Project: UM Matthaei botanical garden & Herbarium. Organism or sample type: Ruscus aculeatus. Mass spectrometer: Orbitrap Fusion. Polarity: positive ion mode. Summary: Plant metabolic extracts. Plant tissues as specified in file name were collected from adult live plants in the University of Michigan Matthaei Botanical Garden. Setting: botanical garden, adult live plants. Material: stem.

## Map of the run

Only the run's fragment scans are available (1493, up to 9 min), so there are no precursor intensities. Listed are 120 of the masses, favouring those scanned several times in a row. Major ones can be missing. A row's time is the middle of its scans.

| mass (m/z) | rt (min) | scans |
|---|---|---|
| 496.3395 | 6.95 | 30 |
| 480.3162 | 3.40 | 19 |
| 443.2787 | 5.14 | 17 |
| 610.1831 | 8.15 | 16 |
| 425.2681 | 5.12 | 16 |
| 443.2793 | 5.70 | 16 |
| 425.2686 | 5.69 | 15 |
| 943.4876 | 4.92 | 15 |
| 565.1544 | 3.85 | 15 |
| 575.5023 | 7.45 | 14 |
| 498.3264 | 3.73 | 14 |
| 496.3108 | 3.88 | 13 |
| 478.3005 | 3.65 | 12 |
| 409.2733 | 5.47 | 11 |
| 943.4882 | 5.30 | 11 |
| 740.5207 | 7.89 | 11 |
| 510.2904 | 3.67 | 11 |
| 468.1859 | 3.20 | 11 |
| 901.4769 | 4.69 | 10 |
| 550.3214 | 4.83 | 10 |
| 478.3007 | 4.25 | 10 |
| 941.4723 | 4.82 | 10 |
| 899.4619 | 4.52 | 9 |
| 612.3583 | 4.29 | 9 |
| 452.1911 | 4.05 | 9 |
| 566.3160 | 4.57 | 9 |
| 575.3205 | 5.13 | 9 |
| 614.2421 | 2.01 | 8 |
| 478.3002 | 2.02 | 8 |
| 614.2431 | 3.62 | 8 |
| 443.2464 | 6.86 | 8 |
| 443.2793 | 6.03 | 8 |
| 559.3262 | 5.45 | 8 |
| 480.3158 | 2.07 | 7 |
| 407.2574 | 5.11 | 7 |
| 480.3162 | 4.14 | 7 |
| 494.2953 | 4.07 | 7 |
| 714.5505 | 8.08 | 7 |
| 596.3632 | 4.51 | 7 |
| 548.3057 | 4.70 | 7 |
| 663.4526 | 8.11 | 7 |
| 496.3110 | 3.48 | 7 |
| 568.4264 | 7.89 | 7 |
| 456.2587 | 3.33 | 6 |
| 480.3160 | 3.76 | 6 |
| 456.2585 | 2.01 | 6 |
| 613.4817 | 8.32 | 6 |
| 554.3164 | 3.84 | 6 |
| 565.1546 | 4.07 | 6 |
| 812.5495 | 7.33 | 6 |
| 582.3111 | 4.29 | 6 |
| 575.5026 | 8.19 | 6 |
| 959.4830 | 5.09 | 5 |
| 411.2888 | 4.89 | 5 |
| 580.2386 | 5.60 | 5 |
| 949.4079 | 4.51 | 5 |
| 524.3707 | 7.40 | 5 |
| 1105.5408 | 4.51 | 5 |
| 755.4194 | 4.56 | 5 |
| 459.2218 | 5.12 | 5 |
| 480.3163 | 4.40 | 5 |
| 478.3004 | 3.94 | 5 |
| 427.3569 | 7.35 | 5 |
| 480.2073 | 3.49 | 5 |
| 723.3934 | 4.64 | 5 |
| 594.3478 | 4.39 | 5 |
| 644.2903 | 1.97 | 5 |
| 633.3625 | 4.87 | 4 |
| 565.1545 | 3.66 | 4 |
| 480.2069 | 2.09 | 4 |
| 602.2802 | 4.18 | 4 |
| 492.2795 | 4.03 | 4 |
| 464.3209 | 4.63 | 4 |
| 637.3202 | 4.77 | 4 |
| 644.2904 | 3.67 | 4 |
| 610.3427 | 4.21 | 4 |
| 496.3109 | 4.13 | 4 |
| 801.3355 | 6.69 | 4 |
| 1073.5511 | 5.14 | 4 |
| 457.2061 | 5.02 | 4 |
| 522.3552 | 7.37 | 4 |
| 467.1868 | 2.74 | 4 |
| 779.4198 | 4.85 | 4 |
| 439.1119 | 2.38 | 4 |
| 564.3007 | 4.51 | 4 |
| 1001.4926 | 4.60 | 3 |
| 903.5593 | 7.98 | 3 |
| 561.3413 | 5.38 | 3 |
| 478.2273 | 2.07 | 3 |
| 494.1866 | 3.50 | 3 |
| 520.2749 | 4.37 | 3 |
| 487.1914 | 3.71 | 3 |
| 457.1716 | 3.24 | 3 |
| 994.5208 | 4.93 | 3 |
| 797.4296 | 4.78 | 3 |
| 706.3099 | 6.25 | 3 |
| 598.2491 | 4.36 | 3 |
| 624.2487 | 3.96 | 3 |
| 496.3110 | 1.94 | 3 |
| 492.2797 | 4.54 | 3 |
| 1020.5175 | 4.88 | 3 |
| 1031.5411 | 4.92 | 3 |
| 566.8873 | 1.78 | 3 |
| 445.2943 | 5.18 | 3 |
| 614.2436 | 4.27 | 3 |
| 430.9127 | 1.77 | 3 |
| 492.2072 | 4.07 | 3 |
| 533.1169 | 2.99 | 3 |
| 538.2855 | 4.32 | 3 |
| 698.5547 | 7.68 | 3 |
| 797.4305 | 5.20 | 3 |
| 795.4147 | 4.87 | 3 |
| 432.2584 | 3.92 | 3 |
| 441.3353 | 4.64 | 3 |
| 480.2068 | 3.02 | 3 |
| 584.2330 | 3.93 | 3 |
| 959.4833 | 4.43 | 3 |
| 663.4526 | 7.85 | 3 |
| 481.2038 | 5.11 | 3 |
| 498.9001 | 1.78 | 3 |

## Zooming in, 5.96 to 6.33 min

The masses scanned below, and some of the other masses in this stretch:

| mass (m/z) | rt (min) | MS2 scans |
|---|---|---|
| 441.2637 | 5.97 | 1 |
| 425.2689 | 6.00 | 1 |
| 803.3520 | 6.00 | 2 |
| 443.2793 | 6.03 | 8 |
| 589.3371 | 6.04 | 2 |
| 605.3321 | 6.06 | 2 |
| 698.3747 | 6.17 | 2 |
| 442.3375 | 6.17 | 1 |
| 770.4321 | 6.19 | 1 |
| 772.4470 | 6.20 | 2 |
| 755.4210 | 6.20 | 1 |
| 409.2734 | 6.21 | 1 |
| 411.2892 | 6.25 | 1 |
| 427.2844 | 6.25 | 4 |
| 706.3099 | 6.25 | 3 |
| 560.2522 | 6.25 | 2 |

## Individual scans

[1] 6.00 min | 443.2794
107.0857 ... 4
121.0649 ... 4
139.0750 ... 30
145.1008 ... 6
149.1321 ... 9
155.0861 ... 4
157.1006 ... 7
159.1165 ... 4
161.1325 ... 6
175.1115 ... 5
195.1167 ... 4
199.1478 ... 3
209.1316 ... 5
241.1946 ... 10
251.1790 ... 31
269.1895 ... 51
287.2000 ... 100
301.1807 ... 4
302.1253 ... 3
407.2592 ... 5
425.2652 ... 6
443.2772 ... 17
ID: The ion is C27H39O5+. (p = 1.00).
Peaks:
- 443.2772 = precursor
- 407.2592 = C27H35O3+ (loss of 2 H2O)
- 301.1807 = C19H25O3+ (loss of C8H14O2)
- 287.2000 = C19H27O2+ (loss of C8H12O3)
- 269.1895 = C19H25O+ (loss of C8H14O4)
- 251.1790 = C19H23+ (loss of C8H16O5)
- 241.1946 = C18H25+
- 209.1316 = C16H17+
- 195.1167 = C15H15+
- 175.1115 = C12H15O+
- 161.1325 = C12H17+
- 157.1006 = C12H13+
- 149.1321 = C11H17+
- 145.1008 = C11H13+
- 139.0750 = C8H11O2+

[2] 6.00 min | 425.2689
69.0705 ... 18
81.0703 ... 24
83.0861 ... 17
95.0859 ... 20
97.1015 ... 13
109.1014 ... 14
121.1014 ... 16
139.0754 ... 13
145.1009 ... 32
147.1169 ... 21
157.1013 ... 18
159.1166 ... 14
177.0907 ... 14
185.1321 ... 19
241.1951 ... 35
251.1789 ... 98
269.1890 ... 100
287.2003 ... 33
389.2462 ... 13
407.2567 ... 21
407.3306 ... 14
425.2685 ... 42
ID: The ion is C27H37O4+. (p = 0.99).
Peaks:
- 425.2685 = precursor
- 407.2567 = C27H35O3+ (loss of H2O)
- 389.2462 = C27H33O2+ (loss of 2 H2O)
- 287.2003 = C19H27O2+ (loss of C8H10O2)
- 269.1890 = C19H25O+ (loss of C8H12O3)
- 251.1789 = C19H23+ (loss of C8H14O4)
- 241.1951 = C18H25+ (loss of C9H12O4)
- 185.1321 = C14H17+
- 177.0907 = C11H13O2+
- 159.1166 = C12H15+
- 157.1013 = C12H13+
- 147.1169 = C11H15+
- 145.1009 = C11H13+
- 139.0754 = C8H11O2+
- 121.1014 = C9H13+
- 109.1014 = C8H13+
- 97.1015 = C7H13+
- 95.0859 = C7H11+
- 83.0861 = C6H11+
- 81.0703 = C6H9+
- 69.0705 = C5H9+

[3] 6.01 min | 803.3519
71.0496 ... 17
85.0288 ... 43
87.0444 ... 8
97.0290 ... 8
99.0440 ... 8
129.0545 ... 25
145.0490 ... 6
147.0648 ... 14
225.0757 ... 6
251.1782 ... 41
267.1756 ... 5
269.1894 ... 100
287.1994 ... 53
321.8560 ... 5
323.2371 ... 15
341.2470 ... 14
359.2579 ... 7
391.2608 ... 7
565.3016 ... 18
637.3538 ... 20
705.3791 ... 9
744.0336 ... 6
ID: By mass alone: 129.0545 C6H9O3+, 99.0440 C5H7O2+, 87.0444 C4H7O2+, 85.0288 C4H5O2+, 71.0496 C4H7O+. No formula scored well. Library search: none.

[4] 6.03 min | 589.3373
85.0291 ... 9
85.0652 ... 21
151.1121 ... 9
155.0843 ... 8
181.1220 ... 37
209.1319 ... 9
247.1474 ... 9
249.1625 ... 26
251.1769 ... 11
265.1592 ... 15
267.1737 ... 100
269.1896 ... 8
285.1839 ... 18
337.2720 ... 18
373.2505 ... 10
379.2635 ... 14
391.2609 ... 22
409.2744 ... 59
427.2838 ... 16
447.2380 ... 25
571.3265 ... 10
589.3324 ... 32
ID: The ion is C33H49O9+. (p = 0.99).
Peaks:
- 589.3324 = precursor
- 571.3265 = C33H47O8+ (loss of H2O)
- 447.2380 = C25H35O7+ (loss of C8H14O2)
- 427.2838 = C27H39O4+ (loss of C6H10O5)
- 409.2744 = C27H37O3+ (loss of C6H12O6)
- 379.2635 = C26H35O2+
- 285.1839 = C19H25O2+
- 269.1896 = C19H25O+
- 267.1737 = C19H23O+
- 265.1592 = C19H21O+
- 247.1474 = C19H19+
- 209.1319 = C16H17+
- 181.1220 = C11H17O2+
- 151.1121 = C10H15O+
- 85.0652 = C5H9O+
- 85.0291 = C4H5O2+

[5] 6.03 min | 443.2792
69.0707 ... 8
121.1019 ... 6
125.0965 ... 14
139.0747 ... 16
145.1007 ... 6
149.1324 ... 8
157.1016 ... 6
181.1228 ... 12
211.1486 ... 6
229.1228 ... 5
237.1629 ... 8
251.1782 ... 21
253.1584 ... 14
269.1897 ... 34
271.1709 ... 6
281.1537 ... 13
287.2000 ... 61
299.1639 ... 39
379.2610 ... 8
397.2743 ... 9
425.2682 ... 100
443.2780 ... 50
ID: The ion is C27H39O5+. (p = 0.99).
Peaks:
- 443.2780 = precursor
- 425.2682 = C27H37O4+ (loss of H2O)
- 397.2743 = C26H37O3+ (loss of CH2O2)
- 299.1639 = C19H23O3+ (loss of C8H16O2)
- 287.2000 = C19H27O2+ (loss of C8H12O3)
- 281.1537 = C19H21O2+ (loss of C8H18O3)
- 269.1897 = C19H25O+ (loss of C8H14O4)
- 253.1584 = C18H21O+ (loss of C9H18O4)
- 251.1782 = C19H23+ (loss of C8H16O5)
- 237.1629 = C18H21+
- 229.1228 = C15H17O2+
- 211.1486 = C16H19+
- 181.1228 = C11H17O2+
- 157.1016 = C12H13+
- 149.1324 = C11H17+
- 145.1007 = C11H13+
- 139.0747 = C8H11O2+
- 125.0965 = C8H13O+
- 121.1019 = C9H13+
- 69.0707 = C5H9+

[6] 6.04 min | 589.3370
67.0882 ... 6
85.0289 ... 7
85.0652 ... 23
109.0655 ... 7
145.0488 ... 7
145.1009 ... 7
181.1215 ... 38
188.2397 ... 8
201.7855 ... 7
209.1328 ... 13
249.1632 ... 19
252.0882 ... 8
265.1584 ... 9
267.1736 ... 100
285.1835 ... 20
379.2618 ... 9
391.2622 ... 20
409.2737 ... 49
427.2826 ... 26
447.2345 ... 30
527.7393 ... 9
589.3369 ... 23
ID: The ion is C33H49O9+. (p = 0.99). Class: Steroids and steroid derivatives.
Peaks:
- 589.3369 = precursor
- 427.2826 = C27H39O4+ (loss of C6H10O5)
- 409.2737 = C27H37O3+ (loss of C6H12O6)
- 391.2622 = C27H35O2+ (loss of C6H14O7)
- 379.2618 = C26H35O2+
- 267.1736 = C19H23O+
- 265.1584 = C19H21O+
- 249.1632 = C19H21+
- 209.1328 = C16H17+
- 181.1215 = C11H17O2+
- 145.1009 = C11H13+
- 145.0488 = C6H9O4+
- 109.0655 = C7H9O+
- 85.0652 = C5H9O+
- 85.0289 = C4H5O2+

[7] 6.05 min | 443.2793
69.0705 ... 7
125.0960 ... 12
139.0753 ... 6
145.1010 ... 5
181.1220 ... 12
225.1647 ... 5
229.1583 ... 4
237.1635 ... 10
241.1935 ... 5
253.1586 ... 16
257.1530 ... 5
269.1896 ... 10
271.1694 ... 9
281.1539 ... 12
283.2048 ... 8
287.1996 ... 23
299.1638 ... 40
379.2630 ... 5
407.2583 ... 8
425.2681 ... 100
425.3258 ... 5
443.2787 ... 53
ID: The ion is C27H39O5+. (p = 0.99).
Peaks:
- 443.2787 = precursor
- 425.2681 = C27H37O4+ (loss of H2O)
- 407.2583 = C27H35O3+ (loss of 2 H2O)
- 379.2630 = C26H35O2+ (loss of CH2O2 + H2O)
- 299.1638 = C19H23O3+ (loss of C8H16O2)
- 287.1996 = C19H27O2+ (loss of C8H12O3)
- 283.2048 = C20H27O+ (loss of C7H12O4)
- 281.1539 = C19H21O2+ (loss of C8H18O3)
- 271.1694 = C18H23O2+ (loss of C9H16O3)
- 269.1896 = C19H25O+ (loss of C8H14O4)
- 257.1530 = C17H21O2+ (loss of C10H18O3)
- 253.1586 = C18H21O+ (loss of C9H18O4)
- 237.1635 = C18H21+
- 229.1583 = C16H21O+
- 181.1220 = C11H17O2+
- 145.1010 = C11H13+
- 139.0753 = C8H11O2+
- 125.0960 = C8H13O+
- 69.0705 = C5H9+

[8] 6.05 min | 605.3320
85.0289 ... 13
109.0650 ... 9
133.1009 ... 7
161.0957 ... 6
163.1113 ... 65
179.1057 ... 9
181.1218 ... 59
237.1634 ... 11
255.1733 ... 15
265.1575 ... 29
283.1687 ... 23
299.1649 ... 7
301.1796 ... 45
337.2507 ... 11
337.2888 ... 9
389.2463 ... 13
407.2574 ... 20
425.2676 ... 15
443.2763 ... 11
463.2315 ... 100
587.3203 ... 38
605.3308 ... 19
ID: The ion is C33H49O10+. (p = 0.97).
Peaks:
- 605.3308 = precursor
- 587.3203 = C33H47O9+ (loss of H2O)
- 463.2315 = C25H35O8+ (loss of C8H14O2)
- 425.2676 = C27H37O4+ (loss of C6H12O6)
- 407.2574 = C27H35O3+ (loss of C6H14O7)
- 337.2888 = C25H37+
- 301.1796 = C19H25O3+
- 299.1649 = C19H23O3+
- 283.1687 = C19H23O2+
- 265.1575 = C19H21O+
- 255.1733 = C18H23O+
- 237.1634 = C18H21+
- 181.1218 = C11H17O2+
- 179.1057 = C11H15O2+
- 163.1113 = C11H15O+
- 161.0957 = C11H13O+
- 133.1009 = C10H13+
- 109.0650 = C7H9O+
- 85.0289 = C4H5O2+

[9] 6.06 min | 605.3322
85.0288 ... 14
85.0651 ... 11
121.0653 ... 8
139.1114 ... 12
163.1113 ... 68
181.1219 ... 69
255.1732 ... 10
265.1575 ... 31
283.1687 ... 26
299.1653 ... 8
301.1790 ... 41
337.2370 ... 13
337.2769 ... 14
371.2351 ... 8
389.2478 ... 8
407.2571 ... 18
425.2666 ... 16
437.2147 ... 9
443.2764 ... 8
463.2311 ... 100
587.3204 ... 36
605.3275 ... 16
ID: The ion is C33H49O10+. (p = 0.97).
Peaks:
- 605.3275 = precursor
- 587.3204 = C33H47O9+ (loss of H2O)
- 463.2311 = C25H35O8+ (loss of C8H14O2)
- 425.2666 = C27H37O4+ (loss of C6H12O6)
- 407.2571 = C27H35O3+ (loss of C6H14O7)
- 337.2370 = C20H33O4+
- 301.1790 = C19H25O3+
- 283.1687 = C19H23O2+
- 265.1575 = C19H21O+
- 255.1732 = C18H23O+
- 181.1219 = C11H17O2+
- 163.1113 = C11H15O+
- 139.1114 = C9H15O+
- 121.0653 = C8H9O+
- 85.0651 = C5H9O+
- 85.0288 = C4H5O2+

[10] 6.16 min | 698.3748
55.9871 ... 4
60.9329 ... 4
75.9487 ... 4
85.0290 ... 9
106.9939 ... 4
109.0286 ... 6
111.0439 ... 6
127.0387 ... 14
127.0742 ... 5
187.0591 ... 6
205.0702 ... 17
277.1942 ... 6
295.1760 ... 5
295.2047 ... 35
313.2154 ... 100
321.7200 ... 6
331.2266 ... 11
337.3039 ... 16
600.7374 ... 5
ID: Ion C35H56NO13+, likely [M+NH4]+ of C35H52O13; structure open. (p = 0.95).
Peaks:
- 331.2266 = C21H31O3+
- 313.2154 = C21H29O2+
- 295.2047 = C21H27O+
- 295.1760 = C13H27O7+
- 277.1942 = C21H25+
- 205.0702 = C8H13O6+
- 187.0591 = C8H11O5+
- 111.0439 = C6H7O2+
- 109.0286 = C6H5O2+
- 85.0290 = C4H5O2+

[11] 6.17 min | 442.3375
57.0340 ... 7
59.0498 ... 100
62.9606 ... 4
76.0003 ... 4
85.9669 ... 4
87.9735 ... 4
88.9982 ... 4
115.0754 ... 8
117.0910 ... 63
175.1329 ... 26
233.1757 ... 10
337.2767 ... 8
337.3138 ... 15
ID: Likely PPG (7), CC(O)COC(C)COC(C)COC(C)COC(C)COC(C)COC(C)CO (C21H44O8, [M+NH4]+). (p = 0.84).
Candidates for C21H44O8 [M+NH4]+, with the chance of each:
- 0.84 PPG (7), CC(O)COC(C)COC(C)COC(C)COC(C)COC(C)COC(C)CO
- 0.03 CC(O)COCC(C)OCC(C)OCC(C)OCC(C)OCC(C)OCC(C)O
- 0.13 none of these
Peaks:
- 175.1329 = C9H19O3+
- 117.0910 = C6H13O2+
- 115.0754 = C6H11O2+
- 59.0498 = C3H7O+
- 57.0340 = C3H5O+

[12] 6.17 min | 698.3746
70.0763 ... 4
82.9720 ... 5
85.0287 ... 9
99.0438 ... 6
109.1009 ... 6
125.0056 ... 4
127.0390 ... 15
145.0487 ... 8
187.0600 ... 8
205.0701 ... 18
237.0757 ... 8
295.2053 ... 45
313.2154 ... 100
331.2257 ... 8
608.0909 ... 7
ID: Ion C35H56NO13+, likely [M+NH4]+ of C35H52O13; structure open. (p = 0.96).
Peaks:
- 331.2257 = C21H31O3+
- 313.2154 = C21H29O2+
- 295.2053 = C21H27O+
- 237.0757 = C12H13O5+
- 205.0701 = C8H13O6+
- 187.0600 = C8H11O5+
- 145.0487 = C6H9O4+
- 109.1009 = C8H13+
- 99.0438 = C5H7O2+
- 85.0287 = C4H5O2+

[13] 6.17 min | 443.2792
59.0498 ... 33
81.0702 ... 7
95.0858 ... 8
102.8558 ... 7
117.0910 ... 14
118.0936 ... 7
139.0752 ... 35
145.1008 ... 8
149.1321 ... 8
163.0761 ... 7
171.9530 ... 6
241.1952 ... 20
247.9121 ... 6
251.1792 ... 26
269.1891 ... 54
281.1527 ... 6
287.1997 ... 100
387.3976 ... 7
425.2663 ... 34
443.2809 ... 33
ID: The ion is C27H39O5+. (p = 0.93).
Peaks:
- 443.2809 = precursor
- 287.1997 = C19H27O2+ (loss of C8H12O3)
- 281.1527 = C19H21O2+ (loss of C8H18O3)
- 269.1891 = C19H25O+ (loss of C8H14O4)
- 251.1792 = C19H23+ (loss of C8H16O5)
- 241.1952 = C18H25+
- 163.0761 = C10H11O2+
- 149.1321 = C11H17+
- 145.1008 = C11H13+
- 139.0752 = C8H11O2+
- 117.0910 = C6H13O2+
- 95.0858 = C7H11+
- 81.0702 = C6H9+
- 59.0498 = C3H7O+

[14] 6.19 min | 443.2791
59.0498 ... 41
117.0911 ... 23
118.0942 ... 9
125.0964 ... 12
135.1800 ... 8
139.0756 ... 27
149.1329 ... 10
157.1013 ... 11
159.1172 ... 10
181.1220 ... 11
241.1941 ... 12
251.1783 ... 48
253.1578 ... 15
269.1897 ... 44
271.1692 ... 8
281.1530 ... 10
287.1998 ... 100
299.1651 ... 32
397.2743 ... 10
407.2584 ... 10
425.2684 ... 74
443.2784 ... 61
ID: The ion is C27H39O5+. (p = 0.93).
Peaks:
- 443.2784 = precursor
- 425.2684 = C27H37O4+ (loss of H2O)
- 407.2584 = C27H35O3+ (loss of 2 H2O)
- 397.2743 = C26H37O3+ (loss of CH2O2)
- 299.1651 = C19H23O3+ (loss of C8H16O2)
- 287.1998 = C19H27O2+ (loss of C8H12O3)
- 281.1530 = C19H21O2+ (loss of C8H18O3)
- 271.1692 = C18H23O2+ (loss of C9H16O3)
- 269.1897 = C19H25O+ (loss of C8H14O4)
- 253.1578 = C18H21O+ (loss of C9H18O4)
- 251.1783 = C19H23+ (loss of C8H16O5)
- 241.1941 = C18H25+
- 181.1220 = C11H17O2+
- 159.1172 = C12H15+
- 157.1013 = C12H13+
- 149.1329 = C11H17+
- 139.0756 = C8H11O2+
- 125.0964 = C8H13O+
- 117.0911 = C6H13O2+
- 59.0498 = C3H7O+

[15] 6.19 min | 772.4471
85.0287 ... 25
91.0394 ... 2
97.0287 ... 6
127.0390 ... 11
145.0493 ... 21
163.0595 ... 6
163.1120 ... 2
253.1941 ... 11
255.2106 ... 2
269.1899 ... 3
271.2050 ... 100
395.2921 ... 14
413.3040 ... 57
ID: Ion C39H66NO14+, likely [M+NH4]+ of C39H62O14; structure open. (p = 0.99).
Candidates for C39H62O14 [M+NH4]+, with the chance of each:
- 0.10 C=C1CCC2(OC1)OC1CC3C4CCC5CC(OC6OC(CO)C(O)C(O)C6OC6OC(CO)C(O)C(O)C6O)CCC5(C)C4CC(O)C3(C)C1C2C
- 0.90 none of these
Peaks:
- 413.3040 = C27H41O3+
- 271.2050 = C19H27O+
- 253.1941 = C19H25+
- 163.0595 = C6H11O5+
- 145.0493 = C6H9O4+
- 97.0287 = C5H5O2+
- 85.0287 = C4H5O2+

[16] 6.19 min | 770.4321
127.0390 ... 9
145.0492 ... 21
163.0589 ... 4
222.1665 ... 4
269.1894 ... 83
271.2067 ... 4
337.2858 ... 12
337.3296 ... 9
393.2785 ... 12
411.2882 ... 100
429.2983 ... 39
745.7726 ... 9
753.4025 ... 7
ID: Ion C39H64NO14+, likely [M+NH4]+ of C39H60O14; structure open. (p = 0.97).
Peaks:
- 753.4025 = C39H61O14+ (loss of NH3)
- 429.2983 = C27H41O4+
- 411.2882 = C27H39O3+
- 393.2785 = C27H37O2+
- 269.1894 = C19H25O+
- 145.0492 = C6H9O4+

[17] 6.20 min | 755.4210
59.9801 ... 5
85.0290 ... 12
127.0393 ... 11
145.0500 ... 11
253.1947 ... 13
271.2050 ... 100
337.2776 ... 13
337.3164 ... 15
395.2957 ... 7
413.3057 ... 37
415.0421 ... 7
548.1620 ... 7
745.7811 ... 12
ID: Elutes with scan 15, and together they fit one molecule, C39H62O14, as [M+NH4]+ there and [M+H]+ here. That would make the ion C39H63O14+.
Peaks:
- 413.3057 = C27H41O3+
- 395.2957 = C27H39O2+
- 271.2050 = C19H27O+
- 253.1947 = C19H25+
- 145.0500 = C6H9O4+
- 85.0290 = C4H5O2+

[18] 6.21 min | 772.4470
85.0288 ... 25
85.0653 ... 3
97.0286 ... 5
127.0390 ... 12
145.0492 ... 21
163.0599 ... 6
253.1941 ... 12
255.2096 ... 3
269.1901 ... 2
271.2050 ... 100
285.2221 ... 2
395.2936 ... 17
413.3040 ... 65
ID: Ion C39H66NO14+, likely [M+NH4]+ of C39H62O14; structure open. (p = 0.99).
Candidates for C39H62O14 [M+NH4]+, with the chance of each:
- 0.10 C=C1CCC2(OC1)OC1CC3C4CCC5CC(OC6OC(CO)C(O)C(O)C6OC6OC(CO)C(O)C(O)C6O)CCC5(C)C4CC(O)C3(C)C1C2C
- 0.90 none of these
Peaks:
- 413.3040 = C27H41O3+
- 395.2936 = C27H39O2+
- 271.2050 = C19H27O+
- 253.1941 = C19H25+
- 163.0599 = C6H11O5+
- 145.0492 = C6H9O4+
- 97.0286 = C5H5O2+
- 85.0288 = C4H5O2+

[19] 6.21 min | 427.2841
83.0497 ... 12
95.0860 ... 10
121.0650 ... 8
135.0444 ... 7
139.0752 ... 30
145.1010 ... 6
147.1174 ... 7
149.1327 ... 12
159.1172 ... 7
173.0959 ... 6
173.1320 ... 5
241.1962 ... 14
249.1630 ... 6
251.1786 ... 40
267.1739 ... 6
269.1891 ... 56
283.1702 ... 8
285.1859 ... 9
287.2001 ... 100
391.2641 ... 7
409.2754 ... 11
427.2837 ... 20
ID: The ion is C27H39O4+. (p = 1.00).
Peaks:
- 427.2837 = precursor
- 391.2641 = C27H35O2+ (loss of 2 H2O)
- 287.2001 = C19H27O2+ (loss of C8H12O2)
- 283.1702 = C19H23O2+ (loss of C8H16O2)
- 269.1891 = C19H25O+ (loss of C8H14O3)
- 267.1739 = C19H23O+ (loss of C8H16O3)
- 251.1786 = C19H23+ (loss of C8H16O4)
- 249.1630 = C19H21+ (loss of C8H18O4)
- 173.1320 = C13H17+
- 173.0959 = C12H13O+
- 159.1172 = C12H15+
- 149.1327 = C11H17+
- 147.1174 = C11H15+
- 145.1010 = C11H13+
- 139.0752 = C8H11O2+
- 135.0444 = C8H7O2+
- 121.0650 = C8H9O+
- 95.0860 = C7H11+
- 83.0497 = C5H7O+

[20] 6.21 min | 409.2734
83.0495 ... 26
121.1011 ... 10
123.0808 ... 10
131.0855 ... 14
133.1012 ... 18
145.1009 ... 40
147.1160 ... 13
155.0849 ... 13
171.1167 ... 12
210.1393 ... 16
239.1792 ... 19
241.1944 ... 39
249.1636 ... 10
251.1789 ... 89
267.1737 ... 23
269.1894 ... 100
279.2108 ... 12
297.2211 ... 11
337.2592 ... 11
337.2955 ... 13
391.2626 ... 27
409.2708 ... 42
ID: The ion is C27H37O3+. (p = 1.00).
Peaks:
- 409.2708 = precursor
- 391.2626 = C27H35O2+ (loss of H2O)
- 297.2211 = C21H29O+ (loss of C6H8O2)
- 279.2108 = C21H27+ (loss of C6H10O3)
- 269.1894 = C19H25O+ (loss of C8H12O2)
- 267.1737 = C19H23O+ (loss of C8H14O2)
- 251.1789 = C19H23+ (loss of C8H14O3)
- 249.1636 = C19H21+ (loss of C8H16O3)
- 241.1944 = C18H25+ (loss of C9H12O3)
- 239.1792 = C18H23+ (loss of C9H14O3)
- 210.1393 = C16H18+•
- 171.1167 = C13H15+
- 155.0849 = C12H11+
- 147.1160 = C11H15+
- 145.1009 = C11H13+
- 133.1012 = C10H13+
- 131.0855 = C10H11+
- 123.0808 = C8H11O+
- 121.1011 = C9H13+
- 83.0495 = C5H7O+

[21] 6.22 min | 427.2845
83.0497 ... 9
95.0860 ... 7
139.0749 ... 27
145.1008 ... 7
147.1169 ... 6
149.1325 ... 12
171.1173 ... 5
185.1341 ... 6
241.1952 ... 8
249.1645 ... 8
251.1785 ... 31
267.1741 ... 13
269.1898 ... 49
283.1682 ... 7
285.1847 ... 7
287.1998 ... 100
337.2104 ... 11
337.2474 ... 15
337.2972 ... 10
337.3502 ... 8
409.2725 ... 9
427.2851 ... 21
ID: The ion is C27H39O4+. (p = 1.00). Class: Steroids and steroid derivatives.
Peaks:
- 427.2851 = precursor
- 409.2725 = C27H37O3+ (loss of H2O)
- 287.1998 = C19H27O2+ (loss of C8H12O2)
- 285.1847 = C19H25O2+ (loss of C8H14O2)
- 283.1682 = C19H23O2+ (loss of C8H16O2)
- 269.1898 = C19H25O+ (loss of C8H14O3)
- 267.1741 = C19H23O+ (loss of C8H16O3)
- 251.1785 = C19H23+ (loss of C8H16O4)
- 249.1645 = C19H21+ (loss of C8H18O4)
- 241.1952 = C18H25+ (loss of C9H14O4)
- 171.1173 = C13H15+
- 149.1325 = C11H17+
- 147.1169 = C11H15+
- 145.1008 = C11H13+
- 139.0749 = C8H11O2+
- 95.0860 = C7H11+
- 83.0497 = C5H7O+

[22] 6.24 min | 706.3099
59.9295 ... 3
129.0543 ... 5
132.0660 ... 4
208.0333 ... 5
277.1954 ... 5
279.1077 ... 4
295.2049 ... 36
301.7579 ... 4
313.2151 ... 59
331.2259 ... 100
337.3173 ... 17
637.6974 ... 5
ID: Ion C32H52NO14S+, likely [M+NH4]+ of C32H48O14S; structure open. (p = 0.96).
Candidates for C32H48O14S [M+NH4]+, with the chance of each:
- 0.21 CC(=O)C1=CCC2C3CC=C4CC(OS(=O)(=O)O)CC(OC5OCC(O)C(O)C5OC5OC(C)C(O)C(O)C5O)C4(C)C3CCC12C (in silico)
- 0.79 none of these
Peaks:
- 331.2259 = C21H31O3+
- 313.2151 = C21H29O2+
- 295.2049 = C21H27O+
- 279.1077 = C11H19O8+
- 277.1954 = C21H25+
- 129.0543 = C6H9O3+

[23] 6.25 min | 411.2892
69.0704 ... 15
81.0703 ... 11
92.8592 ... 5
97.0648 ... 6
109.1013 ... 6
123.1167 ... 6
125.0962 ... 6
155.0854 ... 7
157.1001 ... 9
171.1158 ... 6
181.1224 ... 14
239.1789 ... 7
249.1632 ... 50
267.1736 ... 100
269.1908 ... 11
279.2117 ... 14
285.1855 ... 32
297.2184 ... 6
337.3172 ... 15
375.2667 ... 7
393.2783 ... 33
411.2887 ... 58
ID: The ion is C27H39O3+. Possibly formed in the source. (p = 1.00).
Peaks:
- 411.2887 = precursor
- 393.2783 = C27H37O2+ (loss of H2O)
- 375.2667 = C27H35O+ (loss of 2 H2O)
- 285.1855 = C19H25O2+ (loss of C8H14O)
- 269.1908 = C19H25O+ (loss of C8H14O2)
- 267.1736 = C19H23O+ (loss of C8H16O2)
- 249.1632 = C19H21+ (loss of C8H18O3)
- 239.1789 = C18H23+ (loss of C9H16O3)
- 181.1224 = C11H17O2+
- 171.1158 = C13H15+
- 157.1001 = C12H13+
- 155.0854 = C12H11+
- 125.0962 = C8H13O+
- 123.1167 = C9H15+
- 109.1013 = C8H13+
- 97.0648 = C6H9O+
- 81.0703 = C6H9+
- 69.0704 = C5H9+

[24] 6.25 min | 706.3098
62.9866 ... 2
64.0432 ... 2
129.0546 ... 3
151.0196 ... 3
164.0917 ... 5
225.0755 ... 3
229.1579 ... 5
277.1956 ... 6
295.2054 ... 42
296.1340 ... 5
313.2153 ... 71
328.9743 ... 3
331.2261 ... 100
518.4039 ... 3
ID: Ion C32H52NO14S+, likely [M+NH4]+ of C32H48O14S; structure open. (p = 0.97).
Candidates for C32H48O14S [M+NH4]+, with the chance of each:
- 0.21 CC(=O)C1=CCC2C3CC=C4CC(OS(=O)(=O)O)CC(OC5OCC(O)C(O)C5OC5OC(C)C(O)C(O)C5O)C4(C)C3CCC12C (in silico)
- 0.79 none of these
Peaks:
- 331.2261 = C21H31O3+
- 313.2153 = C21H29O2+
- 296.1340 = C11H22NO8+
- 295.2054 = C21H27O+
- 277.1956 = C21H25+
- 229.1579 = C16H21O+
- 164.0917 = C6H14NO4+

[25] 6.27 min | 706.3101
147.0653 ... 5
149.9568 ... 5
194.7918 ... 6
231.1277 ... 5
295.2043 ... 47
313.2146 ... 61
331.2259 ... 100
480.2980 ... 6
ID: Ion C32H52NO14S+, likely [M+NH4]+ of C32H48O14S; structure open. (p = 0.97).
Candidates for C32H48O14S [M+NH4]+, with the chance of each:
- 0.21 CC(=O)C1=CCC2C3CC=C4CC(OS(=O)(=O)O)CC(OC5OCC(O)C(O)C5OC5OC(C)C(O)C(O)C5O)C4(C)C3CCC12C (in silico)
- 0.79 none of these
Peaks:
- 480.2980 = C23H46NO7S+
- 331.2259 = C21H31O3+
- 295.2043 = C21H27O+
- 147.0653 = C6H11O4+

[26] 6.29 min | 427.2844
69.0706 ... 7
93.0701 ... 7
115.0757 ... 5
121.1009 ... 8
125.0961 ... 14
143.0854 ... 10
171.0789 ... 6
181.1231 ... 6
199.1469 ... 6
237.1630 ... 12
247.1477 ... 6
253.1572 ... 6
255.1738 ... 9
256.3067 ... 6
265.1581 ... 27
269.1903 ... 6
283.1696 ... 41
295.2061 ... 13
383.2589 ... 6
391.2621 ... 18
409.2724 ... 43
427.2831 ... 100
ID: The ion is C27H39O4+. (p = 1.00).
Peaks:
- 427.2831 = precursor
- 409.2724 = C27H37O3+ (loss of H2O)
- 391.2621 = C27H35O2+ (loss of 2 H2O)
- 383.2589 = C25H35O3+ (loss of C2H4O)
- 295.2061 = C21H27O+ (loss of C6H12O3)
- 283.1696 = C19H23O2+ (loss of C8H16O2)
- 269.1903 = C19H25O+ (loss of C8H14O3)
- 265.1581 = C19H21O+ (loss of C8H18O3)
- 255.1738 = C18H23O+ (loss of C9H16O3)
- 237.1630 = C18H21+ (loss of C9H18O4)
- 181.1231 = C11H17O2+
- 143.0854 = C11H11+
- 125.0961 = C8H13O+
- 121.1009 = C9H13+
- 115.0757 = C6H11O2+
- 93.0701 = C7H9+
- 69.0706 = C5H9+

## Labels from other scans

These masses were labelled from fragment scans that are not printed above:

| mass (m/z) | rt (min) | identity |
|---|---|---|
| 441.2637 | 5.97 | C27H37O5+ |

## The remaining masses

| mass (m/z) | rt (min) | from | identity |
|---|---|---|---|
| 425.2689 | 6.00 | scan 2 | C27H37O4+ |
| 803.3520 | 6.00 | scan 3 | unassigned |
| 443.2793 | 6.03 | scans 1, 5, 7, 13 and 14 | C27H39O5+ |
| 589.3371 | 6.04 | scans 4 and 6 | C33H49O9+ |
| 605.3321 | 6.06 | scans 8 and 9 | C33H49O10+ |
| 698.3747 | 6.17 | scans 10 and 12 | probably C35H52O13 [M+NH4]+ |
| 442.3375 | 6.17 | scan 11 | likely PPG (7), C21H44O8 [M+NH4]+, usually a lab contaminant |
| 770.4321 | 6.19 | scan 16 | probably C39H60O14 [M+NH4]+ |
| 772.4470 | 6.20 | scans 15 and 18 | probably C39H62O14 [M+NH4]+ |
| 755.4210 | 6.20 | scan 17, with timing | probably [M+H]+ of the molecule that gives 772.4470 (C39H62O14) |
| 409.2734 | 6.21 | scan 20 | C27H37O3+ |
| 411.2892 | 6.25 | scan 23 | C27H39O3+ |
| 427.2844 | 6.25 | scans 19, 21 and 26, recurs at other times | C27H39O4+ (perhaps background, or a peak's tail) |
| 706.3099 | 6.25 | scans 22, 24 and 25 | probably C32H48O14S [M+NH4]+ |
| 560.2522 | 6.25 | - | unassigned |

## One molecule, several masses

- At 6.20 min, 2 masses probably come from one molecule, C39H62O14: 772.4470 [M+NH4]+ and 755.4210 [M+H]+.